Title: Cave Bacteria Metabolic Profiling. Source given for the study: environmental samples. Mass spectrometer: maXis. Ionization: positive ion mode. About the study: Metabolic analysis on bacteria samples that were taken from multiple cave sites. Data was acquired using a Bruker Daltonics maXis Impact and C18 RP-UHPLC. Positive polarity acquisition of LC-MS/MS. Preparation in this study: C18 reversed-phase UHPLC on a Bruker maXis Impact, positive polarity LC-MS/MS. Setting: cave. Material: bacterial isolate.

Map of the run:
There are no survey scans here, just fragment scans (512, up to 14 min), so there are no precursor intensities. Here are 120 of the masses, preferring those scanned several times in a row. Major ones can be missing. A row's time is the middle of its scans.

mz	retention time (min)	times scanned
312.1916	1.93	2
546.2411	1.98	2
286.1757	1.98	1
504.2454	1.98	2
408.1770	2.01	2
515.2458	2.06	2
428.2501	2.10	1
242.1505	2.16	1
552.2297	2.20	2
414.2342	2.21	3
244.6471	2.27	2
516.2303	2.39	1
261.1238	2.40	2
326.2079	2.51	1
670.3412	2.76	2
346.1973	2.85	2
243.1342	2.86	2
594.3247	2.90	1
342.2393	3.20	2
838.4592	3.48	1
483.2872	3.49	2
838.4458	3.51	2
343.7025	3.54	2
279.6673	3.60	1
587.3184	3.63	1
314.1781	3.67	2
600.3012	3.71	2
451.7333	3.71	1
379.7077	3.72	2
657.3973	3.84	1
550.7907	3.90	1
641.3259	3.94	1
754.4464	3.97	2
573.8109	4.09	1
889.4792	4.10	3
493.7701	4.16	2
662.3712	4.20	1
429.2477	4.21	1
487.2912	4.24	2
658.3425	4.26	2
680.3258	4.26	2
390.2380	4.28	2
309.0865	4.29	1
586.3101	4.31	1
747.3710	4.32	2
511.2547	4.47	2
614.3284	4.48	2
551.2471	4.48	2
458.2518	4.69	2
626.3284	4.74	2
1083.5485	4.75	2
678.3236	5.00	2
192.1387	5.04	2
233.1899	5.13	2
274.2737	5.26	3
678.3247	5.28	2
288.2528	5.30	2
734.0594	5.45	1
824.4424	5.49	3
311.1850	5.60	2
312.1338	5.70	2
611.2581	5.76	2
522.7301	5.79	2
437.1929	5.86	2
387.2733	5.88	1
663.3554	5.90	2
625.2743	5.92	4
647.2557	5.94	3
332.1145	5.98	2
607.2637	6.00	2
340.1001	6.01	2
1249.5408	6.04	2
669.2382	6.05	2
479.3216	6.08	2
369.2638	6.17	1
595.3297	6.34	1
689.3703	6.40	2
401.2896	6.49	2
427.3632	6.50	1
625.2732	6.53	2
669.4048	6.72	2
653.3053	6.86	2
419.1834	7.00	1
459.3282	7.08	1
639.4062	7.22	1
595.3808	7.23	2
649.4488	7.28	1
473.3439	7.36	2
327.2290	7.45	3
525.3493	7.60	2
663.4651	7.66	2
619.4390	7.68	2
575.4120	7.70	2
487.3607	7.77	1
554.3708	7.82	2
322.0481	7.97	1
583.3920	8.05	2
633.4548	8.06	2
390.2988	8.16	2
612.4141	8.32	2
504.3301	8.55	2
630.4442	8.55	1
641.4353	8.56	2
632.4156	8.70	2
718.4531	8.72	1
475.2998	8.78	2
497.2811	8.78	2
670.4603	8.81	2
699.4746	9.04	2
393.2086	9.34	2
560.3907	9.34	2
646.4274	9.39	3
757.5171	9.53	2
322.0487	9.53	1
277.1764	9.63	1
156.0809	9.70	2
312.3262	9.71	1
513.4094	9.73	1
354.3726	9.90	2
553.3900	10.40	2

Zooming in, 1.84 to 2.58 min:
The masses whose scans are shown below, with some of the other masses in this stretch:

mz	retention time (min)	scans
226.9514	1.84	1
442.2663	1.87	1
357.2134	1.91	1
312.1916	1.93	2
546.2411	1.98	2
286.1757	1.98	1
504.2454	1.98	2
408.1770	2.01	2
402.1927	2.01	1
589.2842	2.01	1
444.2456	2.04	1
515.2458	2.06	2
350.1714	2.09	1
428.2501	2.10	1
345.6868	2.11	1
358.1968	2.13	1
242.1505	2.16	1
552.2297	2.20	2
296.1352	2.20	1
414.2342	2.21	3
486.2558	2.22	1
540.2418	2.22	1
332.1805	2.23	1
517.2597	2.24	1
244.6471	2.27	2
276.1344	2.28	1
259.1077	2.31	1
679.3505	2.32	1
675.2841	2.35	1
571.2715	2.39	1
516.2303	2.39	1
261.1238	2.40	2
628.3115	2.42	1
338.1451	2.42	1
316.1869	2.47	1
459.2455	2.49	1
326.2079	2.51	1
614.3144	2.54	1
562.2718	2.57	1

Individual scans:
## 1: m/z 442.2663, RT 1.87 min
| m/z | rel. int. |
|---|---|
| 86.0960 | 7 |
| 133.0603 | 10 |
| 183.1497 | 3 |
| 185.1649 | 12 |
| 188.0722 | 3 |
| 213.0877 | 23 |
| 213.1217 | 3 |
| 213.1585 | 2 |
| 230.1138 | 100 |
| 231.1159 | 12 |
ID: Ion C20H36N5O6+, likely [M+H]+ of C20H35N5O6; structure open. (p = 0.99).
Peak formulas, by exact mass:
- 230.1138: C9H16N3O4+
- 213.0877: C9H13N2O4+
- 185.1649: C10H21N2O+
- 133.0603: C4H9N2O3+
- 86.0960: C5H12N+
Chance of each structure for C20H35N5O6 [M+H]+:
- CCC(C)C(N)C(=O)NC(C(=O)N1CCCC1C(=O)NC(CC(N)=O)C(=O)O)C(C)C (in silico): 0.10
- CC(C)CC(N)C(=O)NC(C(=O)N1CCCC1C(=O)NC(CC(N)=O)C(=O)O)C(C)C (in silico): 0.07
- not listed: 0.83

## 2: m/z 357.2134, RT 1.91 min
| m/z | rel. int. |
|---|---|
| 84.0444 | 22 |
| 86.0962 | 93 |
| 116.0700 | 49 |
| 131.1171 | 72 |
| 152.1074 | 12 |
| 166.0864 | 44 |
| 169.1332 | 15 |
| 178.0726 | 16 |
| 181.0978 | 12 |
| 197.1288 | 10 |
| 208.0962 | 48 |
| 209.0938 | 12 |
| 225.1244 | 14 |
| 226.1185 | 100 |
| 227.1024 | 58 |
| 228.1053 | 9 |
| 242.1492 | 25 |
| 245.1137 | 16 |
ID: [M+H]+ of C16H28N4O5; a weak lead is Ile-Gln-Pro, CCC(C)C(N)C(=O)NC(CCC(N)=O)C(=O)N1CCCC1C(=O)O or something close to it. (p = 0.51).
Peak formulas, by exact mass:
- 245.1137: C10H17N2O5+
- 242.1492: C11H20N3O3+
- 227.1024: C10H15N2O4+
- 226.1185: C10H16N3O3+
- 225.1244: C11H17N2O3+
- 208.0962: C11H14NO3+
- 197.1288: C10H17N2O2+
- 181.0978: C9H13N2O2+
- 178.0726: C6H12NO5+
- 169.1332: C9H17N2O+
- 166.0864: C9H12NO2+
- 152.1074: C9H14NO+
- 131.1171: C6H15N2O+
- 116.0700: C5H10NO2+
- 86.0962: C5H12N+
- 84.0444: C4H6NO+

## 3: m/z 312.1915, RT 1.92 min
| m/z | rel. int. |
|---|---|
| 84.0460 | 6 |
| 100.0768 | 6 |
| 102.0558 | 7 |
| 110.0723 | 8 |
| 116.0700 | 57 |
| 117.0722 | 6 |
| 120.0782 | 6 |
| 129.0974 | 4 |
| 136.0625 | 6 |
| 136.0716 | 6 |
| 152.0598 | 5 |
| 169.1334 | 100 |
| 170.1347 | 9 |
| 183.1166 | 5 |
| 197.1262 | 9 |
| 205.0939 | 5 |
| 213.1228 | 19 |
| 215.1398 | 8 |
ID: [M+H]+ of C15H25N3O4; a weak lead is Val-pro-pro, CC(C)C(N)C(=O)N1CCCC1C(=O)N1CCCC1C(=O)O or something close to it. A better scan would help confirm this. (p = 0.50).
Peak formulas, by exact mass:
- 215.1398: C10H19N2O3+
- 213.1228: C10H17N2O3+
- 183.1166: C14H15+
- 169.1334: C9H17N2O+
- 136.0716: C3H10N3O3+
- 116.0700: C5H10NO2+
- 110.0723: C5H8N3+
- 102.0558: C4H8NO2+
- 100.0768: C5H10NO+
- 84.0460: C4H6NO+

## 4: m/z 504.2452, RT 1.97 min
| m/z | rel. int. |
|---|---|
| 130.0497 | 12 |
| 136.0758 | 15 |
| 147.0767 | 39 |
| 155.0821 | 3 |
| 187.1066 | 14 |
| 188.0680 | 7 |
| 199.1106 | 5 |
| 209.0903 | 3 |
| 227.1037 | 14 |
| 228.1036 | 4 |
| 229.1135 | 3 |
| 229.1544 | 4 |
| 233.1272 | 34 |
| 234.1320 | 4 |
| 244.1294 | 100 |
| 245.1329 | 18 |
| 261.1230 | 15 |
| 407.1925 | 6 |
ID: Ion C24H34N5O7+, likely [M+H]+ of C24H33N5O7; structure open. (p = 0.95).
Peak formulas, by exact mass:
- 407.1925: C19H27N4O6+
- 261.1230: C14H17N2O3+
- 244.1294: C10H18N3O4+
- 228.1036: C14H14NO2+
- 227.1037: C10H15N2O4+
- 147.0767: C5H11N2O3+
- 136.0758: C8H10NO+
- 130.0497: C5H8NO3+
Chance of each structure for C24H33N5O7 [M+H]+:
- NC(=O)CCC(NC(=O)C1CCCN1C(=O)C(Cc1ccc(O)cc1)NC(=O)C1CCCN1)C(=O)O (in silico): 0.23
- not listed: 0.77

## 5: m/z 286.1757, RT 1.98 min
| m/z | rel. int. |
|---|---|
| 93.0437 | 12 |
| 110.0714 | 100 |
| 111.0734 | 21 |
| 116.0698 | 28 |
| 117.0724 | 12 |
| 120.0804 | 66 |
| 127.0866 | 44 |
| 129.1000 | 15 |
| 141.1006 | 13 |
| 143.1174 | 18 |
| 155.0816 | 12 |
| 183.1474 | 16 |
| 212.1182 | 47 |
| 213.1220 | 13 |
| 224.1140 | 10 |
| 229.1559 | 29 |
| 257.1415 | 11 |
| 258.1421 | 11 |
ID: Ion C13H24N3O4+, likely [M+H]+ of C13H23N3O4; structure open. (p = 0.95).
Peak formulas, by exact mass:
- 258.1421: C11H20N3O4+
- 229.1559: C11H21N2O3+
- 183.1474: C10H19N2O+
- 155.0816: C7H11N2O2+
- 143.1174: C7H15N2O+
- 141.1006: C7H13N2O+
- 127.0866: C6H11N2O+
- 120.0804: C8H10N+
- 116.0698: C5H10NO2+
- 110.0714: C5H8N3+
- 93.0437: C5H5N2+
Chance of each structure for C13H23N3O4 [M+H]+:
- Gly-Pro-Ile, CCC(C)C(NC(=O)C1CCCN1C(=O)CN)C(=O)O: 0.08
- Gly-Pro-Leu, CC(C)CC(NC(=O)C1CCCN1C(=O)CN)C(=O)O: 0.04
- not listed: 0.88

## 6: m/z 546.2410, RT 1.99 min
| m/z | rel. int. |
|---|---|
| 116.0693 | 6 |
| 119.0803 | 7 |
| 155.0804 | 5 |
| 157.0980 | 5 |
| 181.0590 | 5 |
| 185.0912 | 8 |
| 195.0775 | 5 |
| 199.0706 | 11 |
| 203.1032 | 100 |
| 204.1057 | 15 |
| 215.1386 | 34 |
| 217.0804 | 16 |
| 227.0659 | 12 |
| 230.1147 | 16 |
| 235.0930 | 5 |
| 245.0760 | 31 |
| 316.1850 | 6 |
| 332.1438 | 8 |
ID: Ion C22H36N5O11+, likely [M+H]+ of C22H35N5O11; structure open. (p = 0.88).
Peak formulas, by exact mass:
- 245.0760: C9H13N2O6+
- 235.0930: C8H15N2O6+
- 230.1147: C9H16N3O4+
- 227.0659: C9H11N2O5+
- 215.1386: C10H19N2O3+
- 203.1032: C8H15N2O4+
- 199.0706: C8H11N2O4+
- 195.0775: C9H11N2O3+
- 185.0912: C8H13N2O3+
- 157.0980: C7H13N2O2+
Chance of each structure for C22H35N5O11 [M+H]+:
- CC(C)C(NC(=O)C(CCC(=O)O)NC(=O)C(N)CC(=O)O)C(=O)N1CCCC1C(=O)NC(CO)C(=O)O (in silico): 0.13
- CC(C)C(NC(=O)C(CC(=O)O)NC(=O)C(N)CCC(=O)O)C(=O)N1CCCC1C(=O)NC(CO)C(=O)O (in silico): 0.04
- not listed: 0.83

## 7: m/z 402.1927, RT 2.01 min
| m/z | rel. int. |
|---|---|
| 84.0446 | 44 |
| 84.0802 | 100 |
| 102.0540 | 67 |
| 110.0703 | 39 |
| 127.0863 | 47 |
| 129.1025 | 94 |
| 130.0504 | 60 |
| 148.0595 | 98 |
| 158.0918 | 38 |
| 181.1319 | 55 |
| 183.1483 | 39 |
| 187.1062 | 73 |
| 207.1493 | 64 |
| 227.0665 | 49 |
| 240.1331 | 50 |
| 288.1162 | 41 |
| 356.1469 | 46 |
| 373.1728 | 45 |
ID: Low-mass fragments fit 102.0540 C4H8NO2+, 84.0802 C5H10N+. Possible markers: 84.0802 (lysine or pipecolate immonium). No confident formula. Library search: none.

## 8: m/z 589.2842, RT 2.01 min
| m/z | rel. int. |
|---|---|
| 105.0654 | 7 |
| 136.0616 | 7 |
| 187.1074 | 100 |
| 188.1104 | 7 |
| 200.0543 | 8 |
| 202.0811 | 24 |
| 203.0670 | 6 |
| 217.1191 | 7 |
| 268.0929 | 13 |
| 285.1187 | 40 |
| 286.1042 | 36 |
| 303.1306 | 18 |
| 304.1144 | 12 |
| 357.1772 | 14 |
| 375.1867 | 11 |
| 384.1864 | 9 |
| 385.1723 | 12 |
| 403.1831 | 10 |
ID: Best ion formula, uncertain: C24H41N6O11+. (p = 0.55).
Peak formulas, by exact mass:
- 268.0929: C11H14N3O5+
- 202.0811: C7H12N3O4+
- 200.0543: C8H10NO5+
- 187.1074: C8H15N2O3+
- 105.0654: C3H9N2O2+

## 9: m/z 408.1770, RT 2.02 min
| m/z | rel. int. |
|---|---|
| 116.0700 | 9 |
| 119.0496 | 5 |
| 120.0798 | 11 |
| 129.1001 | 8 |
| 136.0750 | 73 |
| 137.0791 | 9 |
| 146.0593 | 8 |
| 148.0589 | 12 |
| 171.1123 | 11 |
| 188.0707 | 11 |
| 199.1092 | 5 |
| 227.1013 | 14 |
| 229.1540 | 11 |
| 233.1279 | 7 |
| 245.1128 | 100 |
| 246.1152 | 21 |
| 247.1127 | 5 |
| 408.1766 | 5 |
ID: [M+H]+ of C19H25N3O7; a weak lead is Tyr-Pro-Glu, NC(Cc1ccc(O)cc1)C(=O)N1CCCC1C(=O)NC(CCC(=O)O)C(=O)O or something close to it. (p = 0.51).
Peak formulas, by exact mass:
- 408.1766: precursor
- 247.1127: C18H15O+
- 245.1128: C10H17N2O5+
- 233.1279: C13H17N2O2+
- 229.1540: C11H21N2O3+
- 227.1013: C10H15N2O4+
- 199.1092: C9H15N2O3+
- 188.0707: C11H10NO2+
- 171.1123: C8H15N2O2+
- 148.0589: C5H10NO4+
- 146.0593: C9H8NO+
- 136.0750: C8H10NO+
- 120.0798: C8H10N+
- 119.0496: C8H7O+
- 116.0700: C5H10NO2+
Chance of each structure for C19H25N3O7 [M+H]+:
- Tyr-Pro-Glu, NC(Cc1ccc(O)cc1)C(=O)N1CCCC1C(=O)NC(CCC(=O)O)C(=O)O: 0.19
- Tyr-Glu-Pro, NC(Cc1ccc(O)cc1)C(=O)NC(CCC(=O)O)C(=O)N1CCCC1C(=O)O: 0.07
- not listed: 0.74

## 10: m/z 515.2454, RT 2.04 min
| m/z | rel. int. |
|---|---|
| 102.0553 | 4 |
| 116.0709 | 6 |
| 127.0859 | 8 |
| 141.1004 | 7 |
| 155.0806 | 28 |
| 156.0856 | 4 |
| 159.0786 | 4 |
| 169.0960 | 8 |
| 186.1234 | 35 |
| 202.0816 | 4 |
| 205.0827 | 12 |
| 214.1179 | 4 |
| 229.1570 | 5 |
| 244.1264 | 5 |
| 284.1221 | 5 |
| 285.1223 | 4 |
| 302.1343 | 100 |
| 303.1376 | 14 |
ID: Ion C21H35N6O9+, likely [M+H]+ of C21H34N6O9; structure open. (p = 0.96).
Peak formulas, by exact mass:
- 285.1223: C11H17N4O5+
- 244.1264: C5H18N5O6+
- 186.1234: C8H16N3O2+
- 155.0806: C7H11N2O2+
- 127.0859: C6H11N2O+
- 116.0709: C5H10NO2+
- 102.0553: C4H8NO2+
Chance of each structure for C21H34N6O9 [M+H]+:
- CC(C)C(NC(=O)C(N)CC(N)=O)C(=O)N1CCCC1C(=O)NCC(=O)NC(CCC(=O)O)C(=O)O (in silico): 0.21
- not listed: 0.79

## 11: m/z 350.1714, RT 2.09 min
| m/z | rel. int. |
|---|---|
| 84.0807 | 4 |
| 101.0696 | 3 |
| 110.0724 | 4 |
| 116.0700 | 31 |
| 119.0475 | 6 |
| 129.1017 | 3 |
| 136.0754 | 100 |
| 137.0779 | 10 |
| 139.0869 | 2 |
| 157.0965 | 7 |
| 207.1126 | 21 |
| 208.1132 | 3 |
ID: [M+H]+ of C17H23N3O5; a weak lead is Ala-Tyr-Pro, CC(N)C(=O)NC(Cc1ccc(O)cc1)C(=O)N1CCCC1C(=O)O or something close to it. (p = 0.52).
Peak formulas, by exact mass:
- 207.1126: C11H15N2O2+
- 157.0965: C7H13N2O2+
- 136.0754: C8H10NO+
- 116.0700: C5H10NO2+
- 110.0724: C5H8N3+
Chance of each structure for C17H23N3O5 [M+H]+:
- Ala-Tyr-Pro, CC(N)C(=O)NC(Cc1ccc(O)cc1)C(=O)N1CCCC1C(=O)O: 0.27
- Tyr-Ala-Pro, CC(NC(=O)C(N)Cc1ccc(O)cc1)C(=O)N1CCCC1C(=O)O: 0.14
- not listed: 0.59

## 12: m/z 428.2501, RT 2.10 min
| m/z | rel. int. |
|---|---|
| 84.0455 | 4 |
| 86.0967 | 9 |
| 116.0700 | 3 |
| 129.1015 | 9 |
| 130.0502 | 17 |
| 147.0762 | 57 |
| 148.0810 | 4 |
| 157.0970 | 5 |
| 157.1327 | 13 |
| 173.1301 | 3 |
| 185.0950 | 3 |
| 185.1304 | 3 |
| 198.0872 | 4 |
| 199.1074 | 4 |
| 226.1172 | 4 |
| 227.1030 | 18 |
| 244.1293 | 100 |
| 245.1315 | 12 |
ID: Ion C19H34N5O6+, likely [M+H]+ of C19H33N5O6; structure open. (p = 0.96). Likely class: Polypeptides.
Peak formulas, by exact mass:
- 244.1293: C10H18N3O4+
- 227.1030: C10H15N2O4+
- 198.0872: C8H12N3O3+
- 157.1327: C8H17N2O+
- 157.0970: C7H13N2O2+
- 147.0762: C5H11N2O3+
- 130.0502: C5H8NO3+
- 129.1015: C6H13N2O+
- 86.0967: C5H12N+
- 84.0455: C4H6NO+
Chance of each structure for C19H33N5O6 [M+H]+:
- CCC(C)C(NC(=O)C(C)N)C(=O)N1CCCC1C(=O)NC(CCC(N)=O)C(=O)O (in silico): 0.13
- CC(C)CC(NC(=O)C(C)N)C(=O)N1CCCC1C(=O)NC(CCC(N)=O)C(=O)O (in silico): 0.08
- not listed: 0.79

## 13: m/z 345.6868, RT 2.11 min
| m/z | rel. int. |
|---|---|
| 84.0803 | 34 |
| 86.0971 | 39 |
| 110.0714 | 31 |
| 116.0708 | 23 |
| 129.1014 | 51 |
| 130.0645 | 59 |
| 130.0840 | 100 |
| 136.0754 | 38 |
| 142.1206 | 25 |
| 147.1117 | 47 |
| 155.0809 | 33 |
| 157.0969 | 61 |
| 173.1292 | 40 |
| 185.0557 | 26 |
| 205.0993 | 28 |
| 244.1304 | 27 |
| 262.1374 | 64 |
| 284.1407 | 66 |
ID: Low-mass fragments fit 116.0708 C5H10NO2+, 86.0971 C5H12N+, 84.0803 C5H10N+. Possible markers: 86.0971 (leucine or isoleucine immonium), 84.0803 (lysine or pipecolate immonium). No confident formula. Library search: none.

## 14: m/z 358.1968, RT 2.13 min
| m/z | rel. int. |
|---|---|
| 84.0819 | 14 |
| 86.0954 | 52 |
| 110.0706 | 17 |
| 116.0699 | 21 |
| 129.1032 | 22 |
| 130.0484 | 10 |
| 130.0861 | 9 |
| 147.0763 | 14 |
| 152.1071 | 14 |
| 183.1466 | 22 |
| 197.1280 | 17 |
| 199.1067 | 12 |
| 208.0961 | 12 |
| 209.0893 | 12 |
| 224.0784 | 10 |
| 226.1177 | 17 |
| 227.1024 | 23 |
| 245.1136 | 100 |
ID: Best ion formula, uncertain: C16H28N3O6+. (p = 0.57).
Peak formulas, by exact mass:
- 245.1136: C10H17N2O5+
- 227.1024: C10H15N2O4+
- 226.1177: C10H16N3O3+
- 208.0961: C11H14NO3+
- 199.1067: C9H15N2O3+
- 197.1280: C10H17N2O2+
- 152.1071: C9H14NO+
- 147.0763: C5H11N2O3+
- 130.0861: C6H12NO2+
- 130.0484: C5H8NO3+
- 129.1032: C6H13N2O+
- 116.0699: C5H10NO2+
- 110.0706: C5H8N3+
- 86.0954: C5H12N+
- 84.0819: C5H10N+
Chance of each structure for C16H27N3O6 [M+H]+:
- Ile-Pro-Glu, CCC(C)C(N)C(=O)N1CCCC1C(=O)NC(CCC(=O)O)C(=O)O: 0.15
- Leu-Pro-Glu, CC(C)CC(N)C(=O)N1CCCC1C(=O)NC(CCC(=O)O)C(=O)O: 0.12
- Leu-Glu-Pro, CC(C)CC(N)C(=O)NC(CCC(=O)O)C(=O)N1CCCC1C(=O)O: 0.04
- not listed: 0.69

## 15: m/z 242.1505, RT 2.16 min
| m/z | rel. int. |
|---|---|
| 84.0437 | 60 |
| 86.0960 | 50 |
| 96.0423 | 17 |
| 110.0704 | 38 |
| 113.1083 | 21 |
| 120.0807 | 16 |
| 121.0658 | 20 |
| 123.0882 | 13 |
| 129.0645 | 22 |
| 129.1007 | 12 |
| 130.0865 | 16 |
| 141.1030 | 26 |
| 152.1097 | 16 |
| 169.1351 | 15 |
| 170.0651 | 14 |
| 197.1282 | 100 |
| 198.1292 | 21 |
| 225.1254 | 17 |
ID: Ion C11H20N3O3+, likely [M+H]+ of C11H19N3O3; structure open. A better scan would help confirm this. (p = 0.91).
Peak formulas, by exact mass:
- 225.1254: C11H17N2O3+
- 197.1282: C10H17N2O2+
- 169.1351: C9H17N2O+
- 141.1030: C7H13N2O+
- 130.0865: C6H12NO2+
- 129.1007: C6H13N2O+
- 129.0645: C5H9N2O2+
- 121.0658: C8H9O+
- 120.0807: C8H10N+
- 113.1083: C6H13N2+
- 110.0704: C5H8N3+
- 86.0960: C5H12N+
- 84.0437: C4H6NO+
Chance of each structure for C11H19N3O3 [M+H]+:
- CC(C)CC1NC(=O)C(CCC(N)=O)NC1=O: 0.46
- 3-(5-butan-2-yl-3,6-dioxopiperazin-2-yl)propanamide, CCC(C)C1NC(=O)C(CCC(N)=O)NC1=O (in silico): 0.04
- not listed: 0.50

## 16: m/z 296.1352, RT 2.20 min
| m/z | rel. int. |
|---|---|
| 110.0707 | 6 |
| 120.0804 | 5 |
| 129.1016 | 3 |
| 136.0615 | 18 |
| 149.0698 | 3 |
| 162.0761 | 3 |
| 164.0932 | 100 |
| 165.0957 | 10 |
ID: Ion C12H18N5O4+, likely [M+H]+ of C12H17N5O4; structure open. (p = 0.91).
Peak formulas, by exact mass:
- 164.0932: C7H10N5+
- 120.0804: C8H10N+
- 110.0707: C5H8N3+
Chance of each structure for C12H17N5O4 [M+H]+:
- n6-ethyladenosine, CCNc1ncnc2c1ncn2C1OC(CO)C(O)C1O: 0.37
- not listed: 0.63

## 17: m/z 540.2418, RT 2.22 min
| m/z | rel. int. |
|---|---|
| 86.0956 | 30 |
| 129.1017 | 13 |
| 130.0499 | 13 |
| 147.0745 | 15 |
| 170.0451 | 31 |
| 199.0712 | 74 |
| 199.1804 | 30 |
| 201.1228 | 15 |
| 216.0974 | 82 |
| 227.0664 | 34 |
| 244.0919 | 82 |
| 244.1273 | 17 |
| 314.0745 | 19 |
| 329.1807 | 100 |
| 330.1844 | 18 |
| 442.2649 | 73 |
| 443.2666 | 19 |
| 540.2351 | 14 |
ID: Ion C20H39N5O10P+, likely [M+H]+ of C20H38N5O10P; structure open. (p = 0.81).
Peak formulas, by exact mass:
- 442.2649: C20H36N5O6+
- 201.1228: C9H17N2O3+
- 199.1804: C11H23N2O+
- 130.0499: C5H8NO3+
- 129.1017: C6H13N2O+
- 86.0956: C5H12N+

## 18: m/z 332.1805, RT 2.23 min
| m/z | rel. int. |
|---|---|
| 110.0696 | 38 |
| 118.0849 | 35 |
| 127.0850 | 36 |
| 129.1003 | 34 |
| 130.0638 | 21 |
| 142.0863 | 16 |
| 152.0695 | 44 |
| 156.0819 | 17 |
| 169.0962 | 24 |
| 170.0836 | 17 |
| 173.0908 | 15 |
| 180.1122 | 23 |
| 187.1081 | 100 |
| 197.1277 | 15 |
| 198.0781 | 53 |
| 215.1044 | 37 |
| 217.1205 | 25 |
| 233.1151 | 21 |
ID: Ion C14H26N3O6+, likely [M+H]+ of C14H25N3O6; structure open. A better scan would help confirm this. (p = 0.89).
Peak formulas, by exact mass:
- 233.1151: C9H17N2O5+
- 215.1044: C9H15N2O4+
- 198.0781: C9H12NO4+
- 197.1277: C10H17N2O2+
- 187.1081: C8H15N2O3+
- 180.1122: C9H14N3O+
- 173.0908: C7H13N2O3+
- 169.0962: C8H13N2O2+
- 156.0819: C11H10N+
- 152.0695: C8H10NO2+
- 142.0863: C7H12NO2+
- 130.0638: C9H8N+
- 127.0850: C6H11N2O+
- 118.0849: C5H12NO2+
- 110.0696: C5H8N3+

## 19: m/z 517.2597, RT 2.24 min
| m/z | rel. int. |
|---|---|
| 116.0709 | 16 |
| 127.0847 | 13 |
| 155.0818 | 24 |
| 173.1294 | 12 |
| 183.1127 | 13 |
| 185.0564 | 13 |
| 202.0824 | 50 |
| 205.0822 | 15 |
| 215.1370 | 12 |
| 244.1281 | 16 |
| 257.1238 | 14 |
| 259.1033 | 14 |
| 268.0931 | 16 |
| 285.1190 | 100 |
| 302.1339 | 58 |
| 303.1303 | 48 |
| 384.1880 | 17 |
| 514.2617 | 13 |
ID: Ion C21H37N6O9+, likely [M+H]+ of C21H36N6O9; structure open. (p = 0.81).
Peak formulas, by exact mass:
- 384.1880: C16H26N5O6+
- 303.1303: C11H19N4O6+
- 268.0931: C11H14N3O5+
- 202.0824: C7H12N3O4+
- 183.1127: C9H15N2O2+
- 173.1294: C8H17N2O2+
- 155.0818: C7H11N2O2+
- 116.0709: C5H10NO2+
Chance of each structure for C21H36N6O9 [M+H]+:
- CC(C)C(NC(=O)C(NC(=O)C(CO)NC(=O)C(N)CC(N)=O)C(C)O)C(=O)N1CCCC1C(=O)O (in silico): 0.07
- CC(C)C(N)C(=O)NCC(=O)NC(CO)C(=O)NCC(=O)NC(C(=O)N1CCCC1C(=O)O)C(C)O: 0.03
- not listed: 0.90

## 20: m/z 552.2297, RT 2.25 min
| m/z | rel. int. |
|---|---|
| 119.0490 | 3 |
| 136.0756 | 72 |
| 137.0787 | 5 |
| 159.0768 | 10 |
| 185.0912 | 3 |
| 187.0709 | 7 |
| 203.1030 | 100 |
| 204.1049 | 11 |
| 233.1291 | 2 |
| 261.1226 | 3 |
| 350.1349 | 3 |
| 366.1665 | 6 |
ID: [M+H]+ of C24H33N5O10; a weak lead is CC(NC(=O)C(N)CC(=O)O)C(=O)NC(Cc1ccc(O)cc1)C(=O)N1CCCC1C(=O)NC(CO)C(=O)O or something close to it. (p = 0.55).
Peak formulas, by exact mass:
- 203.1030: C8H15N2O4+
- 187.0709: C7H11N2O4+
- 159.0768: C6H11N2O3+
- 136.0756: C8H10NO+

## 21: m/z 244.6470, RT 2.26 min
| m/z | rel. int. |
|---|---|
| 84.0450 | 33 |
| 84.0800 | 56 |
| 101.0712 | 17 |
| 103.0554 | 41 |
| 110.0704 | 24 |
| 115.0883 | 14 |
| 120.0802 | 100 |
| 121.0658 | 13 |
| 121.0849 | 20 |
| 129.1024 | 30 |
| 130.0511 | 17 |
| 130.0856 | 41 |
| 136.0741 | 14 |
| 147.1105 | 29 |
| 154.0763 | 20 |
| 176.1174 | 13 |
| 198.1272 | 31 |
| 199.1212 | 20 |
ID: No confident formula. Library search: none.

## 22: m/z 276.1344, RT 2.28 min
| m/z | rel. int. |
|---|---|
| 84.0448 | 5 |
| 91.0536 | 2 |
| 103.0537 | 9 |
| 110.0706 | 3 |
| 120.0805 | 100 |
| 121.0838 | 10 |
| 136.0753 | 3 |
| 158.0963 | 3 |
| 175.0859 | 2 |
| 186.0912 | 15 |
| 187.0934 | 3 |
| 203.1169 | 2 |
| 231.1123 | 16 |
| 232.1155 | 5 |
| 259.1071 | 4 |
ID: [M+H]+ of C14H17N3O3; a weak lead is Cyclo(S-Phe-S-Gln), NC(=O)CCC1NC(=O)C(Cc2ccccc2)NC1=O or something close to it. (p = 0.66).
Peak formulas, by exact mass:
- 231.1123: C13H15N2O2+
- 186.0912: C12H12NO+
- 120.0805: C8H10N+
- 103.0537: C8H7+
- 84.0448: C4H6NO+

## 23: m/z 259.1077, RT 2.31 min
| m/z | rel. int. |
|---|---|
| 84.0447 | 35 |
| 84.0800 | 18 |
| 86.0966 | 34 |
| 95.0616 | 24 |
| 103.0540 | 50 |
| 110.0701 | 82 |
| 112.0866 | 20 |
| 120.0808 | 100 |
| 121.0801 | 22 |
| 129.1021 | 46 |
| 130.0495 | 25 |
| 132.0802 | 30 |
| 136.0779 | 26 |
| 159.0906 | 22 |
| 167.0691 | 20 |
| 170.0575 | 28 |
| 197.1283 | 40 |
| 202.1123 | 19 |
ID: Comes out with scan 22, and together they fit one molecule, C14H17N3O3, as [M+H]+ there and [M+H-NH3]+ here. The ion is then C14H15N2O3+.

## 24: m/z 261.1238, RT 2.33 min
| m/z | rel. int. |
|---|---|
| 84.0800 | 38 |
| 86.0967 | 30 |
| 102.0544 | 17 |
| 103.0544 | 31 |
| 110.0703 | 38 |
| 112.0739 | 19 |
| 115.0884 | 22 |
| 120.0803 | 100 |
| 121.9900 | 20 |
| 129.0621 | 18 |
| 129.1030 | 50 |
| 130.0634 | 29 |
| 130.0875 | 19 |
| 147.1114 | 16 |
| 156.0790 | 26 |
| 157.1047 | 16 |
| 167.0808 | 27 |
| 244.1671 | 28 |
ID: [M+H]+ of C14H16N2O3; a weak lead is cyclo(tyrosyl-prolyl), O=C1NC(Cc2ccc(O)cc2)C(=O)N2CCCC12 or something close to it. A better scan would help confirm this. (p = 0.68).
Peak formulas, by exact mass:
- 167.0808: C8H11N2O2+
- 130.0875: C6H12NO2+
- 130.0634: C9H8N+
- 129.1030: C6H13N2O+
- 120.0803: C8H10N+
- 115.0884: C5H11N2O+
- 112.0739: C6H10NO+
- 103.0544: C8H7+
- 102.0544: C4H8NO2+
- 86.0967: C5H12N+
- 84.0800: C5H10N+

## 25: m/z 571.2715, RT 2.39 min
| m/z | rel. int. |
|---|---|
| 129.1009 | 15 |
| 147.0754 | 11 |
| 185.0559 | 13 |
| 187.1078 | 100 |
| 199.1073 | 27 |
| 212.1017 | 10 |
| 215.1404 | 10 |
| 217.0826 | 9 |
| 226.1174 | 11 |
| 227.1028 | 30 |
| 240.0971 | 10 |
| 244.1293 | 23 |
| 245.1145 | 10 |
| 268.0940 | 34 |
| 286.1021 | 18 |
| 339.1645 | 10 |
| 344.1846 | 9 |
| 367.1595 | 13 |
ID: Ion C24H39N6O10+, likely [M+H]+ of C24H38N6O10; structure open. A better scan would help confirm this. (p = 0.75).
Peak formulas, by exact mass:
- 244.1293: C10H18N3O4+
- 240.0971: C10H14N3O4+
- 215.1404: C10H19N2O3+
- 199.1073: C9H15N2O3+
- 187.1078: C8H15N2O3+
- 147.0754: C5H11N2O3+

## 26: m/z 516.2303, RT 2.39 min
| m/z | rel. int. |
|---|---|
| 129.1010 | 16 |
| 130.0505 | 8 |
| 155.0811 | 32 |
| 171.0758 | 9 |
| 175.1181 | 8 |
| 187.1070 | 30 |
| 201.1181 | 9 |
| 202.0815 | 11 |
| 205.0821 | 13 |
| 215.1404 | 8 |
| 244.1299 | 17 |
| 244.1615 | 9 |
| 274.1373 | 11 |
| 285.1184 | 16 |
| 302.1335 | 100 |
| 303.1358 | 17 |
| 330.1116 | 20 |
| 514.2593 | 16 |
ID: No confident formula. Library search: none.

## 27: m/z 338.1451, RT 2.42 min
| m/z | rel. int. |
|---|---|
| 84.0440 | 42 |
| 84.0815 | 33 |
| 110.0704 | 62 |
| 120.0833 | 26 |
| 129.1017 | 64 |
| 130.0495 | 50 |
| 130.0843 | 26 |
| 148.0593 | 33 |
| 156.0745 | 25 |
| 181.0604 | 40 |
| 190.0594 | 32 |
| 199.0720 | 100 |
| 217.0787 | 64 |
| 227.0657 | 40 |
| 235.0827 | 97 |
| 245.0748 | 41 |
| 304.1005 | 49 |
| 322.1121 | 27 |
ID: Low-mass fragments fit 84.0815 C5H10N+. Possible markers: 84.0815 (lysine or pipecolate immonium). No confident formula. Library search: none.

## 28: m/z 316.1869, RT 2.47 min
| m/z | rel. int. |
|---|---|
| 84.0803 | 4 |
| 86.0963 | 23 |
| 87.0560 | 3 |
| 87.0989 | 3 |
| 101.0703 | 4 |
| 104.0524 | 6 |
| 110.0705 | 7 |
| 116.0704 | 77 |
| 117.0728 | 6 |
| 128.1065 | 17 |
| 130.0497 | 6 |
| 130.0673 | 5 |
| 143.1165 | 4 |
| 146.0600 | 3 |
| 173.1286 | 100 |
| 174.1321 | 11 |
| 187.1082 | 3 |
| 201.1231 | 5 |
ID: Ion C14H26N3O5+, likely [M+H]+ of C14H25N3O5; structure open. (p = 0.96). Likely class: Carboxylic acids and derivatives.
Peak formulas, by exact mass:
- 201.1231: C9H17N2O3+
- 173.1286: C8H17N2O2+
- 130.0497: C5H8NO3+
- 128.1065: C7H14NO+
- 116.0704: C5H10NO2+
- 110.0705: C5H8N3+
- 86.0963: C5H12N+
Chance of each structure for C14H25N3O5 [M+H]+:
- Thr-Val-Pro, CC(C)C(NC(=O)C(N)C(C)O)C(=O)N1CCCC1C(=O)O: 0.13
- Ser-Ile-Pro, CCC(C)C(NC(=O)C(N)CO)C(=O)N1CCCC1C(=O)O: 0.08
- Ser-Leu-Pro, CC(C)CC(NC(=O)C(N)CO)C(=O)N1CCCC1C(=O)O: 0.04
- not listed: 0.75

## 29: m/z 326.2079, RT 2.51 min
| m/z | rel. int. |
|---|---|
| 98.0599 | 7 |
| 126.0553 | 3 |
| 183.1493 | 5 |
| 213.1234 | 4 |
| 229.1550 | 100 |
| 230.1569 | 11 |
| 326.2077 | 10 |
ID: Ion C16H28N3O4+, likely [M+H]+ of C16H27N3O4; structure open. (p = 0.95).
Peak formulas, by exact mass:
- 326.2077: precursor
- 229.1550: C11H21N2O3+
- 213.1234: C10H17N2O3+
- 183.1493: C10H19N2O+
- 98.0599: C5H8NO+
Chance of each structure for C16H27N3O4 [M+H]+:
- Pro-Ile-Pro, CCC(C)C(NC(=O)C1CCCN1)C(=O)N1CCCC1C(=O)O: 0.20
- Pro-Pro-Ile, CCC(C)C(NC(=O)C1CCCN1C(=O)C1CCCN1)C(=O)O: 0.11
- Pro-Leu-Pro, CC(C)CC(NC(=O)C1CCCN1)C(=O)N1CCCC1C(=O)O: 0.08
- Pro-Pro-Leu, CC(C)CC(NC(=O)C1CCCN1C(=O)C1CCCN1)C(=O)O: 0.05
- not listed: 0.56

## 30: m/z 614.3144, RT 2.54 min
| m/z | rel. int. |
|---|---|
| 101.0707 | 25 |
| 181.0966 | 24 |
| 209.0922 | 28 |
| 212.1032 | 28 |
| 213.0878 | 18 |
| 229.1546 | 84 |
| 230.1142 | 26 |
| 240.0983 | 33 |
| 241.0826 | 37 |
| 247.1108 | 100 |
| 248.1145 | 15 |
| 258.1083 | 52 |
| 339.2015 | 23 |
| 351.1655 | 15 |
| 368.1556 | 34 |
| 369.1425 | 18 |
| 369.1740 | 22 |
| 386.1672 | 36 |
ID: Ion C26H44N7O10+, likely [M+H]+ of C26H43N7O10; structure open. (p = 0.82).
Peak formulas, by exact mass:
- 369.1425: C15H21N4O7+
- 229.1546: C11H21N2O3+
- 212.1032: C9H14N3O3+
- 209.0922: C10H13N2O3+
- 181.0966: C9H13N2O2+
- 101.0707: C4H9N2O+

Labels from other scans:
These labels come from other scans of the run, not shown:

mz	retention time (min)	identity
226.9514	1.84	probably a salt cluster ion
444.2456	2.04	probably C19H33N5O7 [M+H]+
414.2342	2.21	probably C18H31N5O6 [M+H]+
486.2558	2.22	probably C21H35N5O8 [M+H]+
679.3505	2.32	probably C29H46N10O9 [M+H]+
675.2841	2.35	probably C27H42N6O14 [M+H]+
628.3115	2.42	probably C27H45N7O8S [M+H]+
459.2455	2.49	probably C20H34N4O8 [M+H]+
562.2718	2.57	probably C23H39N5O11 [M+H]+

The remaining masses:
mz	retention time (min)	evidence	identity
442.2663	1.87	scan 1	probably C20H35N5O6 [M+H]+
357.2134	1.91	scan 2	tentatively Ile-Gln-Pro or an isomer, C16H28N4O5 [M+H]+
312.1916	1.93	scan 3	tentatively Val-pro-pro or an isomer, C15H25N3O4 [M+H]+
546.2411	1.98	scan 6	probably C22H35N5O11 [M+H]+
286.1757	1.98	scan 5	probably C13H23N3O4 [M+H]+
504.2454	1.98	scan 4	probably C24H33N5O7 [M+H]+
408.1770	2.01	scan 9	tentatively Tyr-Pro-Glu or an isomer, C19H25N3O7 [M+H]+
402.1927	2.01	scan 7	unknown
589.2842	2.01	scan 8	tentatively C24H41N6O11+
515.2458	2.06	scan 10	probably C21H34N6O9 [M+H]+
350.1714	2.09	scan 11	tentatively Ala-Tyr-Pro or an isomer, C17H23N3O5 [M+H]+
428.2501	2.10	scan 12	probably C19H33N5O6 [M+H]+
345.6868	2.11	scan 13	unknown
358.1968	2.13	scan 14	tentatively C16H28N3O6+
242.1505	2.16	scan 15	probably C11H19N3O3 [M+H]+
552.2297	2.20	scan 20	tentatively CC(NC(=O)C(N)CC(=O)O)C(=O)NC(Cc1ccc(O)cc1)C(=O)N1CCCC1C(=O)NC(CO)C(=O)O or an isomer, C24H33N5O10 [M+H]+
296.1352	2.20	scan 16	probably C12H17N5O4 [M+H]+
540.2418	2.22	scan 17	probably C20H38N5O10P [M+H]+
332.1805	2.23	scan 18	probably C14H25N3O6 [M+H]+
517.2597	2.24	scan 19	probably C21H36N6O9 [M+H]+
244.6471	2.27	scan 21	unknown
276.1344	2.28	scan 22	tentatively Cyclo(S-Phe-S-Gln) or an isomer, C14H17N3O3 [M+H]+
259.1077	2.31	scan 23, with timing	probably [M+H-NH3]+ of the molecule that gives 276.1344 (tentatively Cyclo(S-Phe-S-Gln) or an isomer)
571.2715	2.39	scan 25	probably C24H38N6O10 [M+H]+
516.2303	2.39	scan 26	unknown
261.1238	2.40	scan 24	tentatively cyclo(tyrosyl-prolyl) or an isomer, C14H16N2O3 [M+H]+
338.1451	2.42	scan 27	unknown
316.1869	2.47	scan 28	probably C14H25N3O5 [M+H]+
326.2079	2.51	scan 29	probably C16H27N3O4 [M+H]+
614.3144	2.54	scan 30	probably C26H43N7O10 [M+H]+

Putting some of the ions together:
- At 2.28 min, 2 masses probably come from one molecule, tentatively Cyclo(S-Phe-S-Gln) or an isomer (C14H17N3O3): 276.1344 [M+H]+ and 259.1077 [M+H-NH3]+.